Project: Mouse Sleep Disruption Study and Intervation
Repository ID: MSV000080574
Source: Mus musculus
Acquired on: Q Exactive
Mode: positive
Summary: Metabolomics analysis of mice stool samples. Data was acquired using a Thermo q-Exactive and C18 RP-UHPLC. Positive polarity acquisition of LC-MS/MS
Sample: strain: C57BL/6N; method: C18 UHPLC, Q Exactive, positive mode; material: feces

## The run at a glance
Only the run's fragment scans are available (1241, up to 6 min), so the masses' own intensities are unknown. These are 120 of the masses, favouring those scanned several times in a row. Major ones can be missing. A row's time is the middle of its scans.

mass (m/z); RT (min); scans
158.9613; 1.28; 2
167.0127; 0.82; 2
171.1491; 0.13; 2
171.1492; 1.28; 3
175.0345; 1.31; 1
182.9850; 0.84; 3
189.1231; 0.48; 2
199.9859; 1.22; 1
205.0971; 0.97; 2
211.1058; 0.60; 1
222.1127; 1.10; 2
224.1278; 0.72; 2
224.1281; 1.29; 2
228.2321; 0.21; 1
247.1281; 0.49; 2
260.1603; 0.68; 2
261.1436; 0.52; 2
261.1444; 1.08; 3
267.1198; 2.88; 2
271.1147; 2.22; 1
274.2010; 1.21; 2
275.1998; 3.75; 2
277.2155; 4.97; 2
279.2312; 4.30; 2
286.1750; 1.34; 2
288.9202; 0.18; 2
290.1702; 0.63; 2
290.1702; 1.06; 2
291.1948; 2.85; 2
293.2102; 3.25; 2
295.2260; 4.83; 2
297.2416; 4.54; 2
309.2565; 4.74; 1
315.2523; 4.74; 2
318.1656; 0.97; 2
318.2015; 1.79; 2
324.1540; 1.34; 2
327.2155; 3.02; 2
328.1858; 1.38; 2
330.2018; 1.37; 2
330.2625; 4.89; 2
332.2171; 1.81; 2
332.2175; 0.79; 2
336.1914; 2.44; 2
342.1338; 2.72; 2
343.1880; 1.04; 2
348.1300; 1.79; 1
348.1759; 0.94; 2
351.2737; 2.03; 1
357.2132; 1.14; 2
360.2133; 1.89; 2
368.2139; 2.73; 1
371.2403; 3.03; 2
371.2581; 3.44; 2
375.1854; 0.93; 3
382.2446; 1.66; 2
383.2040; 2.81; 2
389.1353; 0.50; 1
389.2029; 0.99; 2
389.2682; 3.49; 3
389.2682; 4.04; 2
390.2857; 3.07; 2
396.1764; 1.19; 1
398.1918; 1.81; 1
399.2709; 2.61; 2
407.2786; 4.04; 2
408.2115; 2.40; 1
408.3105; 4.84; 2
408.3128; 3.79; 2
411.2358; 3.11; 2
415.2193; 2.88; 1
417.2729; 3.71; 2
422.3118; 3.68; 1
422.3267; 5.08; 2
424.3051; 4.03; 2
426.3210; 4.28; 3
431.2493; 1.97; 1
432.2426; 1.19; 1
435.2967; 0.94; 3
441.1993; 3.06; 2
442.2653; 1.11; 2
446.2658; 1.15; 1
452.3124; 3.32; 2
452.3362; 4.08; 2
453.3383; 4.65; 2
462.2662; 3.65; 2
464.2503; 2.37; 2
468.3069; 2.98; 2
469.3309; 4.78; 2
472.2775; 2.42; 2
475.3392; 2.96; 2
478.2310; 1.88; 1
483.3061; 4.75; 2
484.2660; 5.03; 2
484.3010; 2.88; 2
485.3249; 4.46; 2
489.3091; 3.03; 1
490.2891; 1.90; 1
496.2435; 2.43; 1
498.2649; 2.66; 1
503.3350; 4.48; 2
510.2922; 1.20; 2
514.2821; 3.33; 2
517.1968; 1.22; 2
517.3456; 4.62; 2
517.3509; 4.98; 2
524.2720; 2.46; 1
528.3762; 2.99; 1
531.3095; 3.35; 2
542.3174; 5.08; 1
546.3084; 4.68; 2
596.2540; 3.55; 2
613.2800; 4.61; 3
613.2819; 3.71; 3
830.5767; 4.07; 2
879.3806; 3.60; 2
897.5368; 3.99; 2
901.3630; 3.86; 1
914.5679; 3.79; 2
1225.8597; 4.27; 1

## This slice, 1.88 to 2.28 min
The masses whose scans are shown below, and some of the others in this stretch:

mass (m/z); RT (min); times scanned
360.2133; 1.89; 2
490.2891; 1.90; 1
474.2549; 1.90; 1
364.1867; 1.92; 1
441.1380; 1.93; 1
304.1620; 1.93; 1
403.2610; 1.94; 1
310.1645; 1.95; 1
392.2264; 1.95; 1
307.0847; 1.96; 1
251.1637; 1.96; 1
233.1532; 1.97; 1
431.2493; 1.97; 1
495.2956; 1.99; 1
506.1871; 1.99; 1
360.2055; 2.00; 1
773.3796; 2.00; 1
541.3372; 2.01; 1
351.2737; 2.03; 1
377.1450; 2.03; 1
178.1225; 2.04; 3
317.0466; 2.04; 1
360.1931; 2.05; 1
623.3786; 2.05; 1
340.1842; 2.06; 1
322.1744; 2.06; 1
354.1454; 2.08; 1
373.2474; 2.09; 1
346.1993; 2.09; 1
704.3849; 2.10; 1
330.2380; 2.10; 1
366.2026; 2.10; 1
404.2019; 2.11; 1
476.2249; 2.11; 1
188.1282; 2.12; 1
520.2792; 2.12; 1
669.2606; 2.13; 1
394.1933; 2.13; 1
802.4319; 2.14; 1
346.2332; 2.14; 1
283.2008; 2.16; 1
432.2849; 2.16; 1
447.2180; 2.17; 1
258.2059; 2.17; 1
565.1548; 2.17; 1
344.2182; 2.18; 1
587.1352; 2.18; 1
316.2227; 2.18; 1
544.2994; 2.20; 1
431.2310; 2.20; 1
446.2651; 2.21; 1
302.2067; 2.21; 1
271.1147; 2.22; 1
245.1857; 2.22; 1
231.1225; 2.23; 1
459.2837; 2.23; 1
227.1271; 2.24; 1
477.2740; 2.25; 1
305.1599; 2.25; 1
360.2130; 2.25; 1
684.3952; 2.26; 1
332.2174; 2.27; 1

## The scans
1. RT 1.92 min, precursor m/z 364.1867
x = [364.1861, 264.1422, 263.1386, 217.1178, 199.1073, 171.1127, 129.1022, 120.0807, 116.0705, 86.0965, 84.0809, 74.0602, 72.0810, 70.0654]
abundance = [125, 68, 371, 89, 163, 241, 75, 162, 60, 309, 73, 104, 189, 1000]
Likely Thr-Pro-Phe, CC(O)C(N)C(=O)N1CCCC1C(=O)NC(Cc1ccccc1)C(=O)O or a close isomer (C18H25N3O5, [M+H]+). Estimated probability 0.73. Class: Polypeptides.
Annotated peaks:
70.0654 C4H8N+
72.0810 C4H10N+
74.0602 C3H8NO+
84.0809 C5H10N+
86.0965 C5H12N+
116.0705 C5H10NO2+
120.0807 C8H10N+
129.1022 C6H13N2O+
171.1127 C8H15N2O2+
199.1073 C9H15N2O3+
217.1178 C9H17N2O4+
263.1386 C14H19N2O3+
364.1861 C18H26N3O5+ (precursor)

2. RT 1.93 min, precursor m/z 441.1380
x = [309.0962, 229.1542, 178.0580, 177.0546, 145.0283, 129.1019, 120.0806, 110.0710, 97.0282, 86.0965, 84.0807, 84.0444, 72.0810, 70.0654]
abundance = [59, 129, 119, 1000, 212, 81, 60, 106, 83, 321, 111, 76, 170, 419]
Fragments with one fitting formula: 120.0806 C8H10N+, 110.0710 C5H8N3+, 86.0965 C5H12N+, 84.0807 C5H10N+, 84.0444 C4H6NO+, 72.0810 C4H10N+, 70.0654 C4H8N+.

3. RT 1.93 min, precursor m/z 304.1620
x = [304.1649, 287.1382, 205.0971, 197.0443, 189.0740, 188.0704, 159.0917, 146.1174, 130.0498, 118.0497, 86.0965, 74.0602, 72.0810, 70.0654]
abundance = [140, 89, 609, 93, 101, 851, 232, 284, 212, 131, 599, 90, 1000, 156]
Fragments with one fitting formula: 130.0498 C5H8NO3+, 118.0497 C4H8NO3+, 86.0965 C5H12N+, 74.0602 C3H8NO+, 72.0810 C4H10N+, 70.0654 C4H8N+.

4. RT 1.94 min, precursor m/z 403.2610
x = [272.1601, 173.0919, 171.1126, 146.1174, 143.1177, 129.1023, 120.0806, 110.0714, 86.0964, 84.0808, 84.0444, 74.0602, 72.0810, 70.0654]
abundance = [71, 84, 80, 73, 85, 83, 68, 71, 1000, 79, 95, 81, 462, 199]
Fragments with one fitting formula: 173.0919 C7H13N2O3+, 129.1023 C6H13N2O+, 120.0806 C8H10N+, 86.0964 C5H12N+, 84.0808 C5H10N+, 84.0444 C4H6NO+, 74.0602 C3H8NO+, 72.0810 C4H10N+, 70.0654 C4H8N+. Tentative formulas, best first: C20H39N2O4S+ 0.21.

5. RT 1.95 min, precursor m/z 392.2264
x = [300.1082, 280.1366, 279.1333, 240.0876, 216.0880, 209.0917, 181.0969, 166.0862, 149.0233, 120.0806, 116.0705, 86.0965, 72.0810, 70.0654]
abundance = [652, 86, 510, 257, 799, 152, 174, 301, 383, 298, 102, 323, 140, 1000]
Fragments with one fitting formula: 120.0806 C8H10N+, 116.0705 C5H10NO2+, 86.0965 C5H12N+, 72.0810 C4H10N+, 70.0654 C4H8N+.

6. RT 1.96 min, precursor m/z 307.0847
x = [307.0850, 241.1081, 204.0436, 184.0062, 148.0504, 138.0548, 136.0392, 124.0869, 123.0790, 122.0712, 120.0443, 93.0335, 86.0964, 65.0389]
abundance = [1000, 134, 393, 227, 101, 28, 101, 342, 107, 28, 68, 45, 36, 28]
[M+H]+ of C13H14N4O3S, probably Cc1cc(C)nc(NS(=O)(=O)c2ccc(NC=O)cc2)n1. Estimated probability 0.73. Class: Benzene and substituted derivatives.
Chance of each structure for C13H14N4O3S [M+H]+:
73% Cc1cc(C)nc(NS(=O)(=O)c2ccc(NC=O)cc2)n1
27% none of these
Annotated peaks:
65.0389 C5H5+
93.0335 C6H5O+
120.0443 C7H6NO+ (piece *c1ccc(NC=O)cc1)
122.0712 C6H8N3+ (piece *Nc1nc(C)cc(C)n1)
123.0790 C6H9N3+•
124.0869 C6H10N3+ (piece *Nc1nc(C)cc(C)n1)
136.0392 C7H6NO2+
138.0548 C7H8NO2+
148.0504 C7H6N3O+
184.0062 C7H6NO3S+ (piece *S(=O)(=O)c1ccc(NC=O)cc1)
204.0436 C6H10N3O3S+
241.1081 C13H13N4O+ (H2O2S lost)
307.0850 C13H15N4O3S+ (precursor)

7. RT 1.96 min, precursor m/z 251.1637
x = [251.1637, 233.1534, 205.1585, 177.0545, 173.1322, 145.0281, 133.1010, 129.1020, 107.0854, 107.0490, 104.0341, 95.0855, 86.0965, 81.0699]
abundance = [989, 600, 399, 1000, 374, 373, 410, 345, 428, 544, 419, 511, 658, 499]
Mass differences fit H2O to 233.1534, CH2O2 to 205.1585. Fragments with one fitting formula: 173.1322 C13H17+, 133.1010 C10H13+, 107.0854 C8H11+, 95.0855 C7H11+, 86.0965 C5H12N+, 81.0699 C6H9+.

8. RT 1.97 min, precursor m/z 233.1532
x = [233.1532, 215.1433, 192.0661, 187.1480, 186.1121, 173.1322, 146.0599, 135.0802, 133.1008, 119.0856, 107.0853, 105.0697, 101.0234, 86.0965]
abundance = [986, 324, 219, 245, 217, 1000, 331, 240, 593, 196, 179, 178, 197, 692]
Mass differences fit H2O to 215.1433, CH2O2 to 187.1480, C2H4O2 to 173.1322. Fragments with one fitting formula: 173.1322 C13H17+, 133.1008 C10H13+, 119.0856 C9H11+, 107.0853 C8H11+, 105.0697 C8H9+, 86.0965 C5H12N+.

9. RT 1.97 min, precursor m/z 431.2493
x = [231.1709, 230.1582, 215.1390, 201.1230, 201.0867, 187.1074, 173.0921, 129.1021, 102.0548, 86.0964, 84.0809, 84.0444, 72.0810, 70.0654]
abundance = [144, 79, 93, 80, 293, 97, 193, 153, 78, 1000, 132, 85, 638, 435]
Tentatively CCC(C)C(N)C(=O)NC(C)C(=O)NC(C(=O)NC(CCC(=O)O)C(=O)O)C(C)C or a related isomer (C19H34N4O7, [M+H]+). Estimated probability 0.51.
Annotated peaks:
70.0654 C4H8N+
72.0810 C4H10N+
84.0444 C4H6NO+
84.0809 C5H10N+
86.0964 C5H12N+
102.0548 C4H8NO2+
129.1021 C6H13N2O+
173.0921 C7H13N2O3+
187.1074 C8H15N2O3+
201.0867 C8H13N2O4+
201.1230 C9H17N2O3+
215.1390 C10H19N2O3+
231.1709 C11H23N2O3+

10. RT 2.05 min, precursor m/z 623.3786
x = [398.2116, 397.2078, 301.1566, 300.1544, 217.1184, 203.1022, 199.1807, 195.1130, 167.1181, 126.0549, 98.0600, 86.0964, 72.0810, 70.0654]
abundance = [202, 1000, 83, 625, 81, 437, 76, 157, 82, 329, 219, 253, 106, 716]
C30H51N6O8+; most likely C30H50N6O8 as [M+H]+. No structure assigned. Estimated probability 0.96. Class: Polypeptides.
Annotated peaks:
70.0654 C4H8N+
72.0810 C4H10N+
86.0964 C5H12N+
98.0600 C5H8NO+
126.0549 C6H8NO2+
167.1181 C9H15N2O+
195.1130 C10H15N2O2+
199.1807 C11H23N2O+
203.1022 C8H15N2O4+
300.1544 C13H22N3O5+
397.2078 C18H29N4O6+

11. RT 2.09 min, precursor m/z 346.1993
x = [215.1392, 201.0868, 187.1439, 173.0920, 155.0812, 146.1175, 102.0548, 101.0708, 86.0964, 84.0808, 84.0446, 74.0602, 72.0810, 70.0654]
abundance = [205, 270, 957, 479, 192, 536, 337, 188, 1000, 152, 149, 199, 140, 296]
Fragments with one fitting formula: 146.1175 C7H16NO2+, 102.0548 C4H8NO2+, 101.0708 C4H9N2O+, 86.0964 C5H12N+, 84.0808 C5H10N+, 84.0446 C4H6NO+, 74.0602 C3H8NO+, 72.0810 C4H10N+, 70.0654 C4H8N+.

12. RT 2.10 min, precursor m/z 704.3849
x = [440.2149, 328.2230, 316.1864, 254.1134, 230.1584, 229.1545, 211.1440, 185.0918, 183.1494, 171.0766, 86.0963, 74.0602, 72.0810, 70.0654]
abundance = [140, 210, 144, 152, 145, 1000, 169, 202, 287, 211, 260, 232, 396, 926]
Fragments with one fitting formula: 86.0963 C5H12N+, 74.0602 C3H8NO+, 72.0810 C4H10N+, 70.0654 C4H8N+.

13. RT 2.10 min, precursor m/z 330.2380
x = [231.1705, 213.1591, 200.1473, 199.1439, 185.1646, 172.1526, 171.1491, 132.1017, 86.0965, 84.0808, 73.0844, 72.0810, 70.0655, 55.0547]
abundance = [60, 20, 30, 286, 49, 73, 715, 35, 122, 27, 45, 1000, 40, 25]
C16H32N3O4+; most likely C16H31N3O4 as [M+H]+. No structure assigned. Estimated probability 0.99.
Chance of each structure for C16H31N3O4 [M+H]+:
29% Val-Val-Leu, CC(C)CC(NC(=O)C(NC(=O)C(N)C(C)C)C(C)C)C(=O)O
18% Val-Val-Ile, CCC(C)C(NC(=O)C(NC(=O)C(N)C(C)C)C(C)C)C(=O)O
53% none of these
Annotated peaks:
70.0655 C4H8N+
72.0810 C4H10N+
86.0965 C5H12N+
171.1491 C9H19N2O+
185.1646 C10H21N2O+
199.1439 C10H19N2O2+
231.1705 C11H23N2O3+ (C5H9NO lost)

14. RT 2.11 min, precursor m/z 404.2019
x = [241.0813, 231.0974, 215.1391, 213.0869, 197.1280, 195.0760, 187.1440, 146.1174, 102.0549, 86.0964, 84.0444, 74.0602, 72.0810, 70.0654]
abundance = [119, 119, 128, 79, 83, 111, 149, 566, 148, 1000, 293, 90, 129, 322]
C17H30N3O8+; most likely C17H29N3O8 as [M+H]+. No structure assigned. Estimated probability 0.96. Class: Polypeptides.
Chance of each structure for C17H29N3O8 [M+H]+:
16% COC(=O)C(CC(C)C)NC(=O)C(CCC(=O)O)NC(=O)C(N)CCC(=O)O (in silico)
4% CCC(C)C(NC(=O)C(CCC(=O)O)NC(=O)C(N)CCC(=O)O)C(=O)OC (in silico)
80% none of these
Annotated peaks:
70.0654 C4H8N+
72.0810 C4H10N+
74.0602 C3H8NO+
84.0444 C4H6NO+
86.0964 C5H12N+
102.0549 C4H8NO2+
146.1174 C7H16NO2+
187.1440 C9H19N2O2+
195.0760 C9H11N2O3+
197.1280 C10H17N2O2+
213.0869 C9H13N2O4+
215.1391 C10H19N2O3+
231.0974 C9H15N2O5+
241.0813 C10H13N2O5+

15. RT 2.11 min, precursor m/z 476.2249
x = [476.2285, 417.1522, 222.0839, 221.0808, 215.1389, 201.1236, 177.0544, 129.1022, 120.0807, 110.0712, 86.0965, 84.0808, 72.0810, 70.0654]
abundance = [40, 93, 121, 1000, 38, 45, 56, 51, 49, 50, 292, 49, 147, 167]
The ion is C25H34NO8+. Estimated probability 0.94.
Annotated peaks:
70.0654 C4H8N+
72.0810 C4H10N+
84.0808 C5H10N+
86.0965 C5H12N+
120.0807 C8H10N+
177.0544 C10H9O3+
221.0808 C12H13O4+
417.1522 C22H25O8+ (C3H9N lost)
476.2285 C25H34NO8+ (precursor)

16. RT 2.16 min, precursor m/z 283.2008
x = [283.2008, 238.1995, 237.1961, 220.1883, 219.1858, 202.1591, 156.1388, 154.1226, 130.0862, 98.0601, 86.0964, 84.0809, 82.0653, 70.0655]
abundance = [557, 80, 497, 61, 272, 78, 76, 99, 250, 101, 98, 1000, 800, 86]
The ion is C15H27N2O3+. Estimated probability 0.96. Class: Carboxylic acids and derivatives.
Annotated peaks:
70.0655 C4H8N+
82.0653 C5H8N+
84.0809 C5H10N+
86.0964 C5H12N+
98.0601 C5H8NO+
130.0862 C6H12NO2+
154.1226 C9H16NO+
156.1388 C9H18NO+
202.1591 C14H20N+
219.1858 C14H23N2+ (CH2O2 + H2O lost)
237.1961 C14H25N2O+ (CH2O2 lost)
283.2008 C15H27N2O3+ (precursor)

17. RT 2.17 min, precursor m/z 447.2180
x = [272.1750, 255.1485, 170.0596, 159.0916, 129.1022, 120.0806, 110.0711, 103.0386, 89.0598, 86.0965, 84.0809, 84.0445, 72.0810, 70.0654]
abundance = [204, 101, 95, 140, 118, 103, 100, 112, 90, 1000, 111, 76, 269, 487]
Best ion formula, uncertain: C20H32N4NaO6+. Another ion of the same compound would help confirm this. Estimated probability 0.62.
Annotated peaks:
70.0654 C4H8N+
72.0810 C4H10N+
84.0445 C4H6NO+
84.0809 C5H10N+
86.0965 C5H12N+
89.0598 C4H9O2+
103.0386 C4H7O3+
110.0711 C5H8N3+
120.0806 C8H10N+
129.1022 C6H13N2O+
159.0916 C10H11N2+
170.0596 C11H8NO+
255.1485 C16H19N2O+
272.1750 C16H22N3O+

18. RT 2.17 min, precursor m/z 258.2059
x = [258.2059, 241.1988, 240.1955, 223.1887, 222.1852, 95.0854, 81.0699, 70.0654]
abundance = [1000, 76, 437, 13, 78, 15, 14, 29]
C14H28NO3+; most likely C14H27NO3 as [M+H]+. No structure assigned. Estimated probability 0.95.
Chance of each structure for C14H27NO3 [M+H]+:
21% CC1NC(CCCCCCCC(=O)O)CCC1O
79% none of these
Annotated peaks:
70.0654 C4H8N+
222.1852 C14H24NO+ (2 H2O lost)
240.1955 C14H26NO2+ (H2O lost)
258.2059 C14H28NO3+ (precursor)

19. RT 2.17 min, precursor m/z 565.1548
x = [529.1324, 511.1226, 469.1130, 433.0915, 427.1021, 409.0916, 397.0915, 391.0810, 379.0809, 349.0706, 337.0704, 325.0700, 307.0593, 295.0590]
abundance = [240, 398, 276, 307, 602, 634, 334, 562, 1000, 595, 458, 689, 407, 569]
Level 2: Isoschaftoside | C26H28O14 | [M+H]+ | O=c1cc(-c2ccc(O)cc2)oc2c(C3OC(CO)C(O)C(O)C3O)c(O)c(C3OCC(O)C(O)C3O)c(O)c12 The spectrum does not separate it from Schaftoside (O=c1cc(-c2ccc(O)cc2)oc2c(C3OCC(O)C(O)C3O)c(O)c(C3OC(CO)C(O)C(O)C3O)c(O)c12). Compound class: Flavonoids.
Annotated peaks:
295.0590 C17H11O5+
307.0593 C18H11O5+
325.0700 C18H13O6+
337.0704 C19H13O6+
397.0915 C21H17O8+
427.1021 C22H19O9+
433.0915 C24H17O8+
469.1130 C24H21O10+
511.1226 C26H23O11+ (3 H2O lost)
529.1324 C26H25O12+ (2 H2O lost)

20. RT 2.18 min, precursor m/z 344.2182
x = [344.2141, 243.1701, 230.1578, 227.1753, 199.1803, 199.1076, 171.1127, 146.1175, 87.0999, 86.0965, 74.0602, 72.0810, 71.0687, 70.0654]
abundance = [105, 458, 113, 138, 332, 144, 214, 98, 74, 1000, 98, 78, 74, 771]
C16H30N3O5+; most likely C16H29N3O5 as [M+H]+. No structure assigned. Estimated probability 0.98.
Chance of each structure for C16H29N3O5 [M+H]+:
12% CCC(C)C(NC(=O)C1CCCN1C(=O)C(N)C(C)O)C(=O)OC (in silico)
88% none of these
Annotated peaks:
70.0654 C4H8N+
72.0810 C4H10N+
74.0602 C3H8NO+
86.0965 C5H12N+
146.1175 C7H16NO2+
171.1127 C8H15N2O2+
199.1076 C9H15N2O3+
199.1803 C11H23N2O+
227.1753 C12H23N2O2+
243.1701 C12H23N2O3+
344.2141 C16H30N3O5+ (precursor)

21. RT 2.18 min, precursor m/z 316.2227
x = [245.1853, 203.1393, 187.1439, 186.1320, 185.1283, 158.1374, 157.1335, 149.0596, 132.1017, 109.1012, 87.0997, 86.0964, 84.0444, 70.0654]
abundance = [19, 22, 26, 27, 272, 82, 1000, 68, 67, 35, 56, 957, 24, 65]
C15H30N3O4+; most likely C15H29N3O4 as [M+H]+. No structure assigned. Estimated probability 1.00.
Chance of each structure for C15H29N3O4 [M+H]+:
8% Ala-Ile-Ile, CCC(C)C(NC(=O)C(NC(=O)C(C)N)C(C)CC)C(=O)O
6% Ala-Ile-Leu, CCC(C)C(NC(=O)C(C)N)C(=O)NC(CC(C)C)C(=O)O
5% Ala-Leu-Ile, CCC(C)C(NC(=O)C(CC(C)C)NC(=O)C(C)N)C(=O)O
3% Ala-Leu-Leu, CC(C)CC(NC(=O)C(CC(C)C)NC(=O)C(C)N)C(=O)O
78% none of these
Annotated peaks:
70.0654 C4H8N+
86.0964 C5H12N+
132.1017 C6H14NO2+
149.0596 C9H9O2+
157.1335 C8H17N2O+
185.1283 C9H17N2O2+

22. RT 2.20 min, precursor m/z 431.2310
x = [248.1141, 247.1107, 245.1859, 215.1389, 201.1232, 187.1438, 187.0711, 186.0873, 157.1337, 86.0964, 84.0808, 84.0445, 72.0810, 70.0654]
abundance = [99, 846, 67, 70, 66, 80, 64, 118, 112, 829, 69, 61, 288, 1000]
C19H35N4O5S+; most likely C19H34N4O5S as [M+H]+. No structure assigned. Estimated probability 0.94. Class: Polypeptides.
Chance of each structure for C19H34N4O5S [M+H]+:
26% CCC(C)C(NC(=O)C(C)N)C(=O)N1CCCC1C(=O)NC(CCSC)C(=O)O
16% CSCCC(NC(=O)C1CCCN1C(=O)C(CC(C)C)NC(=O)C(C)N)C(=O)O
58% none of these
Annotated peaks:
70.0654 C4H8N+
72.0810 C4H10N+
84.0445 C4H6NO+
84.0808 C5H10N+
86.0964 C5H12N+
157.1337 C8H17N2O+
186.0873 C7H12N3O3+
187.0711 C7H11N2O4+
187.1438 C9H19N2O2+
201.1232 C9H17N2O3+
215.1389 C10H19N2O3+
245.1859 C12H25N2O3+
247.1107 C10H19N2O3S+

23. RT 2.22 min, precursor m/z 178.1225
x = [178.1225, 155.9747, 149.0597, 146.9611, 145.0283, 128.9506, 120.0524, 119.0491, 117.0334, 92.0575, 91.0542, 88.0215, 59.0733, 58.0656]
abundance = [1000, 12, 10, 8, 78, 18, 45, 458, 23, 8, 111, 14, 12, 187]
The ion is C11H16NO+. Estimated probability 1.00.
Chance of each structure for C11H16NO [M]+:
34% (3-formylphenyl)methyl-trimethylazanium, C[N+](C)(C)Cc1cccc(C=O)c1
27% (2-formylphenyl)methyl-trimethylazanium, C[N+](C)(C)Cc1ccccc1C=O
16% trimethyl(phenacyl)azanium, C[N+](C)(C)CC(=O)c1ccccc1
4% (4-formylphenyl)methyl-trimethylazanium, C[N+](C)(C)Cc1ccc(C=O)cc1
19% none of these
Annotated peaks:
58.0656 C3H8N+
91.0542 C7H7+ (C4H9NO lost)
119.0491 C8H7O+ (C3H9N lost)
178.1225 C11H16NO+ (precursor)

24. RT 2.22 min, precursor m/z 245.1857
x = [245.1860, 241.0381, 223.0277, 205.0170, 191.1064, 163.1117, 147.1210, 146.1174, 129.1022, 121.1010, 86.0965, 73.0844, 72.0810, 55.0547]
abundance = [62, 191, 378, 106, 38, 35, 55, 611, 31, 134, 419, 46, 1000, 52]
C12H25N2O3+; most likely C12H24N2O3 as [M+H]+. No structure assigned. Estimated probability 0.98. Class: Carboxylic acids and derivatives.
Chance of each structure for C12H24N2O3 [M+H]+:
15% COC(=O)C(CC(C)C)NC(=O)C(N)C(C)C
85% none of these
Annotated peaks:
55.0547 C4H7+
72.0810 C4H10N+
86.0965 C5H12N+
121.1010 C9H13+
146.1174 C7H16NO2+ (C5H9NO lost)
245.1860 C12H25N2O3+ (precursor)

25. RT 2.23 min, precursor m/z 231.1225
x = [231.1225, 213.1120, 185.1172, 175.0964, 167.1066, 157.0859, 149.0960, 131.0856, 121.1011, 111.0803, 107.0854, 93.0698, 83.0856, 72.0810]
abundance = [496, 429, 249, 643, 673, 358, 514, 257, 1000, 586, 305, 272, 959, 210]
C11H19O5+; most likely C11H18O5 as [M+H]+. No structure assigned. Estimated probability 0.83.
Annotated peaks:
83.0856 C6H11+
93.0698 C7H9+
107.0854 C8H11+
111.0803 C7H11O+
121.1011 C9H13+
131.0856 C10H11+
149.0960 C10H13O+
157.0859 C8H13O3+ (C3H6O2 lost)
167.1066 C10H15O2+ (CH2O2 + H2O lost)
175.0964 C8H15O4+ (C3H4O lost)
185.1172 C10H17O3+ (CH2O2 lost)
213.1120 C11H17O4+ (H2O lost)
231.1225 C11H19O5+ (precursor)

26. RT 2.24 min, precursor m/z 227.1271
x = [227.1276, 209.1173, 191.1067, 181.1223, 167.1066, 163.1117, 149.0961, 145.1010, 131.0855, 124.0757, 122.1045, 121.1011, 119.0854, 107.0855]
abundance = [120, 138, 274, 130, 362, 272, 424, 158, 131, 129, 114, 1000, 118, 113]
The ion is C12H19O4+. Estimated probability 1.00.
Annotated peaks:
107.0855 C8H11+
119.0854 C9H11+
121.1011 C9H13+
131.0855 C10H11+
145.1010 C11H13+
149.0961 C10H13O+ (C2H6O3 lost)
163.1117 C11H15O+ (CH2O2 + H2O lost)
167.1066 C10H15O2+ (C2H4O2 lost)
181.1223 C11H17O2+ (CH2O2 lost)
191.1067 C12H15O2+ (2 H2O lost)
209.1173 C12H17O3+ (H2O lost)
227.1276 C12H19O4+ (precursor)

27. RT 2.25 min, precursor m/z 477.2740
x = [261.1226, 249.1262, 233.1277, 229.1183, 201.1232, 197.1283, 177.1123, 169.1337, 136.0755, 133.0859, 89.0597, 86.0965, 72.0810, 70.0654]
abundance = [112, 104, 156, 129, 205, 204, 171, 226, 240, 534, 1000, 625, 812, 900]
Fragments with one fitting formula: 169.1337 C9H17N2O+, 133.0859 C6H13O3+, 89.0597 C4H9O2+, 86.0965 C5H12N+, 72.0810 C4H10N+, 70.0654 C4H8N+.

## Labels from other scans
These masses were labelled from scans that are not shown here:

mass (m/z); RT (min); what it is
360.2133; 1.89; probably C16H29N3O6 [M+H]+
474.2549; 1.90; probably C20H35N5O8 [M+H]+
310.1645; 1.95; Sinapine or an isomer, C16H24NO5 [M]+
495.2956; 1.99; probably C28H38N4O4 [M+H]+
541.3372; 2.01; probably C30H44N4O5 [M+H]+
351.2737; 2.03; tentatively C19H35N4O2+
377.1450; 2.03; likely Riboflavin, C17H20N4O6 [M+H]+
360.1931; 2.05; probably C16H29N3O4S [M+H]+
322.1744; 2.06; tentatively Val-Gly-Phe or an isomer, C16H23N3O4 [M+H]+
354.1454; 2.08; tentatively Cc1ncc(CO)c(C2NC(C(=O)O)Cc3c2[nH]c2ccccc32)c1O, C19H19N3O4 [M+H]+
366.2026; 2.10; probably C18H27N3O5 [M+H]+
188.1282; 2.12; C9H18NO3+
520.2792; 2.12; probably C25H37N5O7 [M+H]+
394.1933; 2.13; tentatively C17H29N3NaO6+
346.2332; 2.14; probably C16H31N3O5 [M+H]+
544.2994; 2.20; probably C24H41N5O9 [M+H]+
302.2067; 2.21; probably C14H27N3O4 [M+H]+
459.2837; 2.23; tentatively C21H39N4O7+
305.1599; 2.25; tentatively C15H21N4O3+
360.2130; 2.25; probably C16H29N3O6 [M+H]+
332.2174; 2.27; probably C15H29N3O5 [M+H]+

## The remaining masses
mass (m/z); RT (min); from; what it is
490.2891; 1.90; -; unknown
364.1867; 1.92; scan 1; likely Thr-Pro-Phe or an isomer, C18H25N3O5 [M+H]+
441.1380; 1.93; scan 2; unknown
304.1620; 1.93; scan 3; unknown
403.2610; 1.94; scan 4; unknown
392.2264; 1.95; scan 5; unknown
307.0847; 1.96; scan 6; likely Cc1cc(C)nc(NS(=O)(=O)c2ccc(NC=O)cc2)n1, C13H14N4O3S [M+H]+
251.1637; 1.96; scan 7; unknown
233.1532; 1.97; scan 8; unknown
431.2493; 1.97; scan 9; tentatively CCC(C)C(N)C(=O)NC(C)C(=O)NC(C(=O)NC(CCC(=O)O)C(=O)O)C(C)C or an isomer, C19H34N4O7 [M+H]+
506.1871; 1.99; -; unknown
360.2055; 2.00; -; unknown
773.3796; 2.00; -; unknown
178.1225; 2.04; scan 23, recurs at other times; C11H16NO+ (perhaps background, or a peak's tail)
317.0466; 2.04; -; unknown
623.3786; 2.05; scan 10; probably C30H50N6O8 [M+H]+
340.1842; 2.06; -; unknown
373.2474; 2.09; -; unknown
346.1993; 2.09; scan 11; unknown
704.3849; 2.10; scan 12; unknown
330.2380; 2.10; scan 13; probably C16H31N3O4 [M+H]+
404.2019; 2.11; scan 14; probably C17H29N3O8 [M+H]+
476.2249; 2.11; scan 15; C25H34NO8+
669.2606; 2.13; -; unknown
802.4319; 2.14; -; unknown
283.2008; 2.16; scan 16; C15H27N2O3+
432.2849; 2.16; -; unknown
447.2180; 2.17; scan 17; tentatively C20H32N4NaO6+
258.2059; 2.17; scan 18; probably C14H27NO3 [M+H]+
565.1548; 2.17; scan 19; putatively Isoschaftoside or an isomer, C26H28O14 [M+H]+
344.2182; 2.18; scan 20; probably C16H29N3O5 [M+H]+
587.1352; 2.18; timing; probably [M+Na]+ of the molecule that gives 565.1548 (putatively Isoschaftoside or an isomer)
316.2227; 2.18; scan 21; probably C15H29N3O4 [M+H]+
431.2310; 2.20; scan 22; probably C19H34N4O5S [M+H]+
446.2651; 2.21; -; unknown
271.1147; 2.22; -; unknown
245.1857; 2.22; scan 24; probably C12H24N2O3 [M+H]+
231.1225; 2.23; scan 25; probably C11H18O5 [M+H]+
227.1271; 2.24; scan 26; C12H19O4+
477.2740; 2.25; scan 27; unknown
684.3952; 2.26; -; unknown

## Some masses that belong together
- At 2.17 min, 2 masses probably come from one molecule, putatively Isoschaftoside or an isomer (C26H28O14): 565.1548 [M+H]+ and 587.1352 [M+Na]+.